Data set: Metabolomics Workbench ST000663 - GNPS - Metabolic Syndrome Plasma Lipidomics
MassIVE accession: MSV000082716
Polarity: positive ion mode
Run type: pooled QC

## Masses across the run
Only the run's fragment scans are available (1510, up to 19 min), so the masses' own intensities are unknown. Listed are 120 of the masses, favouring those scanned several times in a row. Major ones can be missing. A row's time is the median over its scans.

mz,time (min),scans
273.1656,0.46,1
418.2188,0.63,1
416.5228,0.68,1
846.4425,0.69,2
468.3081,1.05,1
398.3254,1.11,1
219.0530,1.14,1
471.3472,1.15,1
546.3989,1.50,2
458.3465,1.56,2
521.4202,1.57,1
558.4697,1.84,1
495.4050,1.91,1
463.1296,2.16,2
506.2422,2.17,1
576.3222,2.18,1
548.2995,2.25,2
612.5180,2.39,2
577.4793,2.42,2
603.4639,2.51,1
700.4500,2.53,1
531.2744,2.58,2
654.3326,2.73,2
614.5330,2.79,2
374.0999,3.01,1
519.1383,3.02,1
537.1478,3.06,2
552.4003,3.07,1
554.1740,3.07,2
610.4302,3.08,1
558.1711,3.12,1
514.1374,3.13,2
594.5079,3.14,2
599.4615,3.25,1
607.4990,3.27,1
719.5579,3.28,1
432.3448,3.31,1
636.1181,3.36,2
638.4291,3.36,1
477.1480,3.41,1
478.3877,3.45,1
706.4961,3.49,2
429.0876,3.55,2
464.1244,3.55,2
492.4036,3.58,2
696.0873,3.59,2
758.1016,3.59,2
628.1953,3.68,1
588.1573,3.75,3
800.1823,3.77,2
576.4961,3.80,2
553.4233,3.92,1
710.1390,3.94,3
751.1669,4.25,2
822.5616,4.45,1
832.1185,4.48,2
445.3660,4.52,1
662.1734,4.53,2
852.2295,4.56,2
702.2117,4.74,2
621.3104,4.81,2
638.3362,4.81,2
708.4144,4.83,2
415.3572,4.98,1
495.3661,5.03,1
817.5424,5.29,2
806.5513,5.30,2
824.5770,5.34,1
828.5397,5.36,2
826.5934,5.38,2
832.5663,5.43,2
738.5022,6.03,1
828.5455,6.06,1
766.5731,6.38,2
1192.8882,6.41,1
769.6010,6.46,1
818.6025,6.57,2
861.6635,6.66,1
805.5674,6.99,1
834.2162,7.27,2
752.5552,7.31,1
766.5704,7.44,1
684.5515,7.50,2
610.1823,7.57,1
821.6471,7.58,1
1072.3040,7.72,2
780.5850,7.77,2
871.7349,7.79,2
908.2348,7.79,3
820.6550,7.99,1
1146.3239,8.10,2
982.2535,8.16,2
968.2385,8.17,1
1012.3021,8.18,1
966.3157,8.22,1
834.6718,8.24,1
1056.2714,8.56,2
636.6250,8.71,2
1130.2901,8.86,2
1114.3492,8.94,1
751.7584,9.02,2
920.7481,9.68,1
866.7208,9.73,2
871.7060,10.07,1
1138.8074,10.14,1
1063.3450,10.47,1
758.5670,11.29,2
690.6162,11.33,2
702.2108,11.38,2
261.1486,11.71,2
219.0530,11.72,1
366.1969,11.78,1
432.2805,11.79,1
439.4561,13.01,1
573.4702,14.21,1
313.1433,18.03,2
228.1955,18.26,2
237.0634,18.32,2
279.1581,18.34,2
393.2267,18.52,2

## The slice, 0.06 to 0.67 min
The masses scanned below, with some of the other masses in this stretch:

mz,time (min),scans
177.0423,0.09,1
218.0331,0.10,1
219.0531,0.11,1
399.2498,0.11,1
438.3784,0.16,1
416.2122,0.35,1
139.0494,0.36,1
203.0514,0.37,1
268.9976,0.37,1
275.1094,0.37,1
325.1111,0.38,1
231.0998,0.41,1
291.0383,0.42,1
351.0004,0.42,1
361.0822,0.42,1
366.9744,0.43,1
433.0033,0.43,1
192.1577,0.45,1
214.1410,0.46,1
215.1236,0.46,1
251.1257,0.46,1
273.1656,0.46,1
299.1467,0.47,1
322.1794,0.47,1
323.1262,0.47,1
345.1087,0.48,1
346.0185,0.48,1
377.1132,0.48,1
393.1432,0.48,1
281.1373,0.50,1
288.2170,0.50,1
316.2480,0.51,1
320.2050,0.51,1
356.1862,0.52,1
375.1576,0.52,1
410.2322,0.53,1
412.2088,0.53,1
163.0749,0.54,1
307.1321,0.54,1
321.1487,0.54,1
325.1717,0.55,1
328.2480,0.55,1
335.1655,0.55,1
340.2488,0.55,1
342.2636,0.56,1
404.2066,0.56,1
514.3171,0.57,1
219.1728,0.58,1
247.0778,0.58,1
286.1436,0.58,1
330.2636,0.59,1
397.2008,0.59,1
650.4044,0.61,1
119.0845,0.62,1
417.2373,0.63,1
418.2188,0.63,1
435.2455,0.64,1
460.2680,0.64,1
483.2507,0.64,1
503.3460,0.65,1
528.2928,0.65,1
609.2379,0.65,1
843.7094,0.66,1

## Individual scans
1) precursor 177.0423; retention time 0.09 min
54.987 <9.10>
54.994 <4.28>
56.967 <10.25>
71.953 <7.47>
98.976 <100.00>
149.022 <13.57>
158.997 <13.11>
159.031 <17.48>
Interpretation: Reads as metal adduct ion. Estimated probability 0.84.

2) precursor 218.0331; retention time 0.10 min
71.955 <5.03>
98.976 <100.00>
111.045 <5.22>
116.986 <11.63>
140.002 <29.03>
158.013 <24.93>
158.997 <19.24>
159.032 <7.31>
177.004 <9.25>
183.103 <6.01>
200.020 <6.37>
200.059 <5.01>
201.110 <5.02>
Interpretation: Reads as calcium adduct ion (CaC6H12NO5+). Estimated probability 0.62.

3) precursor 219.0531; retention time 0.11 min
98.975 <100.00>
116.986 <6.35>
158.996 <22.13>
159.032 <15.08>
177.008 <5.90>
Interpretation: Reads as metal adduct ion. Estimated probability 0.60.

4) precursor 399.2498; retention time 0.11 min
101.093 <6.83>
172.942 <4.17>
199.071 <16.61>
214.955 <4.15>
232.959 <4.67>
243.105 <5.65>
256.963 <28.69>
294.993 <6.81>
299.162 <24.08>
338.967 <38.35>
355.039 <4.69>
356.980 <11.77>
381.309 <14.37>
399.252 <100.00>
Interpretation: Best ion formula, uncertain: C18H40O7P+. This scan alone may not settle the call.

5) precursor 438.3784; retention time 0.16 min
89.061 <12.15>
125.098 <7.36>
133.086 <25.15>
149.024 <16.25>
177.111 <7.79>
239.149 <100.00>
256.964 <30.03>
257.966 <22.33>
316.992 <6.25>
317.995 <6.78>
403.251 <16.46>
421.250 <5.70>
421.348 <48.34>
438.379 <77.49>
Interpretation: Best ion formula, uncertain: C23H52NO6+. The call may need more than this one scan. Estimated probability 0.66.
Candidates for C23H48O6 [M+NH4]+, with the chance of each:
- 2-[2-[2-[2-(2-tridecoxyethoxy)ethoxy]ethoxy]ethoxy]ethanol, CCCCCCCCCCCCCOCCOCCOCCOCCOCCO 17%
- none of these 83%
Assigned peaks:
- 239.149 = C10H23O6+
- 438.379 = C23H52NO6+ precursor

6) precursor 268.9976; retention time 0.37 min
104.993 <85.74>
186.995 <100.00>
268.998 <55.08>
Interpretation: Reads as salt cluster ion (C6H9O6Na4+). This scan alone may not settle the call. Estimated probability 0.95.

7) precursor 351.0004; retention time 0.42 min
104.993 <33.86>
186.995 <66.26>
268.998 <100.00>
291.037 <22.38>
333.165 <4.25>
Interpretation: Reads as salt cluster ion (C8H12O8Na5+). Estimated probability 0.88.

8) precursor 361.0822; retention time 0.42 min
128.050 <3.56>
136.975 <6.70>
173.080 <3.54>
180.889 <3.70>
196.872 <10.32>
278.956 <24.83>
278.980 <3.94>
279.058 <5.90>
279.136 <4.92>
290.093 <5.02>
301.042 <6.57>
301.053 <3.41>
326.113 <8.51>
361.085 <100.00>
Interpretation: By mass alone: 128.050 C9H6N+.

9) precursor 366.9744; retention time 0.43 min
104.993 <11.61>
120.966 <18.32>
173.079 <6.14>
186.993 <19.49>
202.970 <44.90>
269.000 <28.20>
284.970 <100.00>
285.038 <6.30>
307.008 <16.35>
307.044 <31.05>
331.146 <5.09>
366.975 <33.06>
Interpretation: Reads as inorganic or metal-containing ion. Estimated probability 0.80.

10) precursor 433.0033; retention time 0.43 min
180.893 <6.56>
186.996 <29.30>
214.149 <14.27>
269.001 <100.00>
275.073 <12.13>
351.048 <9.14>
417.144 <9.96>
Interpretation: Reads as salt cluster ion (C10H15O10Na6+). Estimated probability 0.83.

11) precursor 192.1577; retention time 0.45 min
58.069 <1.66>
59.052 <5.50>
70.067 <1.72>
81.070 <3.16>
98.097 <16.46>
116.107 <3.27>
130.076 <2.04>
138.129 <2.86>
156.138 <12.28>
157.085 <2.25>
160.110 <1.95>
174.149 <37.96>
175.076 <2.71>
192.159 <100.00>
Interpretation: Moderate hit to Triisopropanolamine, CC(O)CN(CC(C)O)CC(C)O; C9H21NO3 as [M+H]+. The formula is firmer than the structure.
Assigned peaks:
- 81.070 = C6H9+
- 98.097 = C6H12N+
- 116.107 = C6H14NO+ loss of C3H8O2
- 138.129 = C9H16N+ loss of 3 H2O
- 156.138 = C9H18NO+ loss of 2 H2O
- 174.149 = C9H20NO2+ loss of H2O
- 192.159 = C9H22NO3+ precursor

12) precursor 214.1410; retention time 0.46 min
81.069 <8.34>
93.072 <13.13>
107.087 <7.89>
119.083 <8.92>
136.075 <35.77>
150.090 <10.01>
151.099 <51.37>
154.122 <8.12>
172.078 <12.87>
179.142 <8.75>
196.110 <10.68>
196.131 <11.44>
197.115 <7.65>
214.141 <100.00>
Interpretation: Comes out with scan 11, and the two masses fit one molecule, C9H21NO3, as [M+H]+ there and [M+Na]+ here. That would make the ion C9H21NNaO3+.

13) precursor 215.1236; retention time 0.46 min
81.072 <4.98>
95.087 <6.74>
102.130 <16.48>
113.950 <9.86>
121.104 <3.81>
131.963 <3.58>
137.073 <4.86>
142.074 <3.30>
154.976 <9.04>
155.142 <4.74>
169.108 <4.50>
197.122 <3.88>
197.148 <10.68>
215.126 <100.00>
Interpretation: No confident match or formula.

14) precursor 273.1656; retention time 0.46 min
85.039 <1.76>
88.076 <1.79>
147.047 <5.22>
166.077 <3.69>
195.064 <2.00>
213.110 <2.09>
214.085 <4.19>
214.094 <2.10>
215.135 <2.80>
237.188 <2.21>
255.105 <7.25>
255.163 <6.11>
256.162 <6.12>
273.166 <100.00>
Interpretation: Mass differences fit HCl to 237.188, C3H9N to 214.094. By mass alone: 88.076 C4H10NO+.

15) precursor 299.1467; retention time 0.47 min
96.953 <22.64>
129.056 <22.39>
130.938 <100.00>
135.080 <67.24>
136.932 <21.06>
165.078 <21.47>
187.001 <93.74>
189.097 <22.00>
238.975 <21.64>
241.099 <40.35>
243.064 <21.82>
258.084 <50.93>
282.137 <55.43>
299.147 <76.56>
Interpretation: No annotation.

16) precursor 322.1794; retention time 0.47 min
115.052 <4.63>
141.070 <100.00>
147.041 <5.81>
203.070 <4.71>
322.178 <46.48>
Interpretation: Best ion formula, uncertain: C21H24NO2+. Estimated probability 0.81. Class: Naphthalenes.
Assigned peaks:
- 141.070 = C11H9+
- 322.178 = C21H24NO2+ precursor

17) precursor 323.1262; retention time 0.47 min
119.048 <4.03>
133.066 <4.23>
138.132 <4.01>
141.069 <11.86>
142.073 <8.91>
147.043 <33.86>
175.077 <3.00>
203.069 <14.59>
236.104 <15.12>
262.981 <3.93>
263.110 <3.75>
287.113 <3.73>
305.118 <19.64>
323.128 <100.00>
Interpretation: Likely formula C20H18O4 ([M+H]+, ion C20H19O4+). This scan alone may not settle the call. Estimated probability 0.73.
Assigned peaks:
- 141.069 = C11H9+
- 147.043 = C9H7O2+
- 203.069 = C12H11O3+
- 305.118 = C20H17O3+ loss of H2O
- 323.128 = C20H19O4+ precursor

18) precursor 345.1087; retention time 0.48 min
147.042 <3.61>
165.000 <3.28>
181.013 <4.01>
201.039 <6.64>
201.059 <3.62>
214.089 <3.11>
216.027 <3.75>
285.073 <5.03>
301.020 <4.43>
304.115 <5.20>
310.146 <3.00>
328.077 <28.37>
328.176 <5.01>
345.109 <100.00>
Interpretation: Appears at about the same time as scan 17, and the two masses fit one molecule, C20H18O4, as [M+H]+ there and [M+Na]+ here. So this ion is probably C20H18NaO4+.

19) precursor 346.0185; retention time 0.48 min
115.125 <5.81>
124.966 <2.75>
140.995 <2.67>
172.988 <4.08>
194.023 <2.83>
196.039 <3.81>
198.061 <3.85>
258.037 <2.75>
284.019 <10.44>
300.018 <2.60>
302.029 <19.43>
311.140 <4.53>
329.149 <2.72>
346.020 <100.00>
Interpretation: Mass differences fit CO2 to 302.029.

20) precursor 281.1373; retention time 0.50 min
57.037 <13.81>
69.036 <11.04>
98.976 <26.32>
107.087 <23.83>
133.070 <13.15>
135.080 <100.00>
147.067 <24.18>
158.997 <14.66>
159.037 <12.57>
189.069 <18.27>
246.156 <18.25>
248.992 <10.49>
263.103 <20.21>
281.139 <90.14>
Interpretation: Ion formula C15H21O5+; adduct and structure open.

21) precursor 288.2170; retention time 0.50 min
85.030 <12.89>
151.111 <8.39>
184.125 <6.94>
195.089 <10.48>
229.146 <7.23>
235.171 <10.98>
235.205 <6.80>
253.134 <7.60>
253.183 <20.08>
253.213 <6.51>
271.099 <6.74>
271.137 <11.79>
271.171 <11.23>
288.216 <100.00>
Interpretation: Best ion formula, uncertain: C15H30NO4+.

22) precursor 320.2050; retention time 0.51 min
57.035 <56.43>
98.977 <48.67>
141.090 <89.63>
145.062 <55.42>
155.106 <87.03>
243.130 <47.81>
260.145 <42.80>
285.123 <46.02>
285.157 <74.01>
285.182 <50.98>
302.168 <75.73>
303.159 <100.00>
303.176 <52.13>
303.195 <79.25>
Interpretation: Best ion formula, uncertain: C15H30NO6+. This scan alone may not settle the call.

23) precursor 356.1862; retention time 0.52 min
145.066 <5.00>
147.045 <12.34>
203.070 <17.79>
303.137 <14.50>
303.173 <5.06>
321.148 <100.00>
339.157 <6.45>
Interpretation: Reads as calcium adduct ion (CaC17H32O5+). Estimated probability 0.74.

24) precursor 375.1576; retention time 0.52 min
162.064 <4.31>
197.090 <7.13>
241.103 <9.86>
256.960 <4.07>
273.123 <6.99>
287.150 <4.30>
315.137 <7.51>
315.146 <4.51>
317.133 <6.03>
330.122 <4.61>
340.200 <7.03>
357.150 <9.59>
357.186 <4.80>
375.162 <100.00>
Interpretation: Mass differences fit H2O to 357.150, C2H4O2 to 315.137.

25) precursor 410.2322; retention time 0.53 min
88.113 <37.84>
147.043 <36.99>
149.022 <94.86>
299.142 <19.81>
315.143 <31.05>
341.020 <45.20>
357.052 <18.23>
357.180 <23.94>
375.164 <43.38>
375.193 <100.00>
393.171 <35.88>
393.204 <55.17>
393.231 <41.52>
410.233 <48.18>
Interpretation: Best ion formula, uncertain: C25H32NO4+. Estimated probability 0.66.
Assigned peaks:
- 88.113 = C5H14N+
- 147.043 = C9H7O2+
- 149.022 = C8H5O3+
- 299.142 = C22H19O+
- 375.193 = C25H27O3+ loss of H2O + NH3
- 393.204 = C25H29O4+ loss of NH3
- 393.231 = C25H31NO3+•
- 410.233 = C25H32NO4+ precursor

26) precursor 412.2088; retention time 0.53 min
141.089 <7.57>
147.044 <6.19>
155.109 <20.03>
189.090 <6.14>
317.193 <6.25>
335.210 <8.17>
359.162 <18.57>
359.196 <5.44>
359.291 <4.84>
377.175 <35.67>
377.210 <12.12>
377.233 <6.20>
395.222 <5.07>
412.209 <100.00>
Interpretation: Best ion formula, uncertain: C17H35NO8P+. This scan alone may not settle the call.

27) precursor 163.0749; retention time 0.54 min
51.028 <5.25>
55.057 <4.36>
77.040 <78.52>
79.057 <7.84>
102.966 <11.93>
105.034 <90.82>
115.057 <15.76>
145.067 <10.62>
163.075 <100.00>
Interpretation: Best ion formula, uncertain: C10H11O2+. Possibly formed in the source.

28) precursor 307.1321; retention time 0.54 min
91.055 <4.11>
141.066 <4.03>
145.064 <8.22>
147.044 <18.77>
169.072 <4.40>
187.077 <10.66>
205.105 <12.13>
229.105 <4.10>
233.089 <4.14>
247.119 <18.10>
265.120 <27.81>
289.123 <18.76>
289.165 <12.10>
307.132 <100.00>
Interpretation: Ion formula C20H19O3+; adduct and structure open.

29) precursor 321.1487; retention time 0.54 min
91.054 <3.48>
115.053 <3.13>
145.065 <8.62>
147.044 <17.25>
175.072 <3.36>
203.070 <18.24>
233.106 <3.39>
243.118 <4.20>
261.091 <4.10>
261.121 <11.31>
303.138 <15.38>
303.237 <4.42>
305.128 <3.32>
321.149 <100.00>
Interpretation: Best ion formula, uncertain: C21H21O3+. Estimated probability 0.52.
Assigned peaks:
- 91.054 = C7H7+
- 115.053 = C9H7+
- 145.065 = C10H9O+
- 147.044 = C9H7O2+
- 203.070 = C12H11O3+
- 243.118 = C19H15+ loss of C2H6O3
- 261.091 = C18H13O2+ loss of C3H8O
- 303.138 = C21H19O2+ loss of H2O
- 321.149 = C21H21O3+ precursor

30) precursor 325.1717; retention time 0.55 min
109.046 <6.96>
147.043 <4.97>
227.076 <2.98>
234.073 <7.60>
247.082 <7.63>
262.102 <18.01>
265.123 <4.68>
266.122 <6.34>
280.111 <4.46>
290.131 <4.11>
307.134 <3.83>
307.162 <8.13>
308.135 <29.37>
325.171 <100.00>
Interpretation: Best ion formula, uncertain: C20H22FN2O+. This scan alone may not settle the call.

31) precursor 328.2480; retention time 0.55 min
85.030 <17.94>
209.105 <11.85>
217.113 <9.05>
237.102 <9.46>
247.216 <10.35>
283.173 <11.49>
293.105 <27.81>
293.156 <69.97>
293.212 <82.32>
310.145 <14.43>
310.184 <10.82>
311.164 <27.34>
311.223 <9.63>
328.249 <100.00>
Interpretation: Best ion formula, uncertain: C18H34NO4+.

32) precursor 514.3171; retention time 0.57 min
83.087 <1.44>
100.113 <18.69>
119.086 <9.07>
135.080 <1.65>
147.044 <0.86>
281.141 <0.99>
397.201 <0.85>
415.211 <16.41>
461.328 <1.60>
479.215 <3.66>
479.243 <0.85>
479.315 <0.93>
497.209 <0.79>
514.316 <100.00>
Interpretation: By mass alone: 119.086 C9H11+, 100.113 C6H14N+.

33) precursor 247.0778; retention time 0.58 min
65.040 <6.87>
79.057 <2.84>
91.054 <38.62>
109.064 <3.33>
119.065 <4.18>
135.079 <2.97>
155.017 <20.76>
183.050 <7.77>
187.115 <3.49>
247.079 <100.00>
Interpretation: Likely 1-methyl-4-(4-methylphenyl)sulfonylbenzene, Cc1ccc(S(=O)(=O)c2ccc(C)cc2)cc1 (C14H14O2S, [M+H]+). Estimated probability 0.76. Class: Benzene and substituted derivatives.
Candidates for C14H14O2S [M+H]+, with the chance of each:
- 1-methyl-4-(4-methylphenyl)sulfonylbenzene, Cc1ccc(S(=O)(=O)c2ccc(C)cc2)cc1 76%
- none of these 24%
Assigned peaks:
- 65.040 = C5H5+
- 91.054 = C7H7+
- 109.064 = C7H9O+
- 155.017 = C7H7O2S+ loss of C7H8
- 247.079 = C14H15O2S+ precursor

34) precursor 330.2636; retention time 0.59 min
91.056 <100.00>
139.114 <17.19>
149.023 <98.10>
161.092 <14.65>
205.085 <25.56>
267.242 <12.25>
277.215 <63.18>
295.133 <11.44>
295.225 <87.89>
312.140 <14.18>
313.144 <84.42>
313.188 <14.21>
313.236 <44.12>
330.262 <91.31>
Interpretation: Ion formula C18H36NO4+; adduct and structure open. This scan alone may not settle the call.

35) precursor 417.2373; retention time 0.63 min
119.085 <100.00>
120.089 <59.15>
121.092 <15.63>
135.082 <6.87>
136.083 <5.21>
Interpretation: By mass alone: 119.085 C9H11+. Ranked ion formulas (unconfirmed): C23H33N2O5+ 0.28.

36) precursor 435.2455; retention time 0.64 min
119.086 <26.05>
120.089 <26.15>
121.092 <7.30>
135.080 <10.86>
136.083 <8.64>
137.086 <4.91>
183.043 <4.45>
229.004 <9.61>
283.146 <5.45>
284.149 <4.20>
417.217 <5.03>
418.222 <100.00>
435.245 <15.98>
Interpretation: Mass differences fit NH3 to 418.222. By mass alone: 119.086 C9H11+.

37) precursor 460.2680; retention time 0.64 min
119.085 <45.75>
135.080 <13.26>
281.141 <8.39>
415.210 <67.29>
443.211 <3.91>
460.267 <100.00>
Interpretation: Best ion formula, uncertain: C26H38NO6+. Estimated probability 0.59.
Assigned peaks:
- 119.085 = C9H11+
- 135.080 = C9H11O+
- 281.141 = C18H19NO2+•
- 415.210 = C24H31O6+ loss of C2H7N
- 460.267 = C26H38NO6+ precursor

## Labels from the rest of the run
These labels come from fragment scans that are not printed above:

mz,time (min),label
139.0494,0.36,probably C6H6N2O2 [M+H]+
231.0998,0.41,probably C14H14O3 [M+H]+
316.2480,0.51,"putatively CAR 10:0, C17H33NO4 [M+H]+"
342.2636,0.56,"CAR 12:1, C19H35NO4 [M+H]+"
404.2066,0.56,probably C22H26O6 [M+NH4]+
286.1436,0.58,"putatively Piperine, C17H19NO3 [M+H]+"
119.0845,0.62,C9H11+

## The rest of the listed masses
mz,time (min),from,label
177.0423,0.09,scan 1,probably a metal adduct ion
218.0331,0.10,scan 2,probably a calcium adduct ion
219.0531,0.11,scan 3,probably a metal adduct ion
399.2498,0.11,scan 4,tentatively C18H40O7P+
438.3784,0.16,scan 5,tentatively C23H52NO6+
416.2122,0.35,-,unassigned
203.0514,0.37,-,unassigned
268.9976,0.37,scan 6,probably a salt cluster ion
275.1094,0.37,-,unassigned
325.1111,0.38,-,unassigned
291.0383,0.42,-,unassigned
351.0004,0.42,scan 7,probably a salt cluster ion
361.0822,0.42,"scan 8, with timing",probably [M+K]+ of the molecule that gives 323.1262 (C20H18O4)
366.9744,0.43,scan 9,probably an inorganic or metal-containing ion
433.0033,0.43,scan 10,probably a salt cluster ion
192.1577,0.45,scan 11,"tentatively Triisopropanolamine or an isomer, C9H21NO3 [M+H]+, usually a lab contaminant"
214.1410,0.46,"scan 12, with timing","probably [M+Na]+ of the molecule that gives 192.1577 (tentatively Triisopropanolamine or an isomer), usually a lab contaminant"
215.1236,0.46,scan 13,unassigned
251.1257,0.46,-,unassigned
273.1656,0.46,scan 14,unassigned
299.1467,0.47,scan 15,unassigned
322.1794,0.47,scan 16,tentatively C21H24NO2+
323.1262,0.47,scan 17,probably C20H18O4 [M+H]+
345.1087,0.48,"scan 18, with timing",probably [M+Na]+ of the molecule that gives 323.1262 (C20H18O4)
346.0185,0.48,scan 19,unassigned
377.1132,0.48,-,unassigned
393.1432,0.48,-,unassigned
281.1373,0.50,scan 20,probably C15H21O5+
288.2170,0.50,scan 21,tentatively C15H30NO4+
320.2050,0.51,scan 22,tentatively C15H30NO6+
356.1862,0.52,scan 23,probably a calcium adduct ion
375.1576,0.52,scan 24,unassigned
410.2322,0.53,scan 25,tentatively C25H32NO4+
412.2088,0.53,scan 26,tentatively C17H35NO8P+
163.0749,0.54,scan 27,tentatively C10H11O2+
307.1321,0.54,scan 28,probably C20H19O3+
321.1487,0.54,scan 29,tentatively C21H21O3+
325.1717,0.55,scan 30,tentatively C20H22FN2O+
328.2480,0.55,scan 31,tentatively C18H34NO4+
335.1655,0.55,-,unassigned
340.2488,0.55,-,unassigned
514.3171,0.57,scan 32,unassigned
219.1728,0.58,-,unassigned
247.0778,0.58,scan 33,"likely 1-methyl-4-(4-methylphenyl)sulfonylbenzene, C14H14O2S [M+H]+, usually a lab contaminant"
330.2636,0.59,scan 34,probably C18H36NO4+
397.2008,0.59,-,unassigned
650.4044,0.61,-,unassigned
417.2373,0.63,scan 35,unassigned
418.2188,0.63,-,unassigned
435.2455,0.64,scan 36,unassigned
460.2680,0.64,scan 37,tentatively C26H38NO6+
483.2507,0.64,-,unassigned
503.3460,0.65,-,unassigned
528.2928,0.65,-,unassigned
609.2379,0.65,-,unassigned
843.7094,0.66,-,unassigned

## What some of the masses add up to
- At 0.45 min, 2 masses probably come from one molecule, tentatively Triisopropanolamine or an isomer (C9H21NO3), usually a lab contaminant: 192.1577 [M+H]+ and 214.1410 [M+Na]+.
- At 0.47 min, 3 masses probably come from one molecule, C20H18O4: 323.1262 [M+H]+, 345.1087 [M+Na]+ and 361.0822 [M+K]+.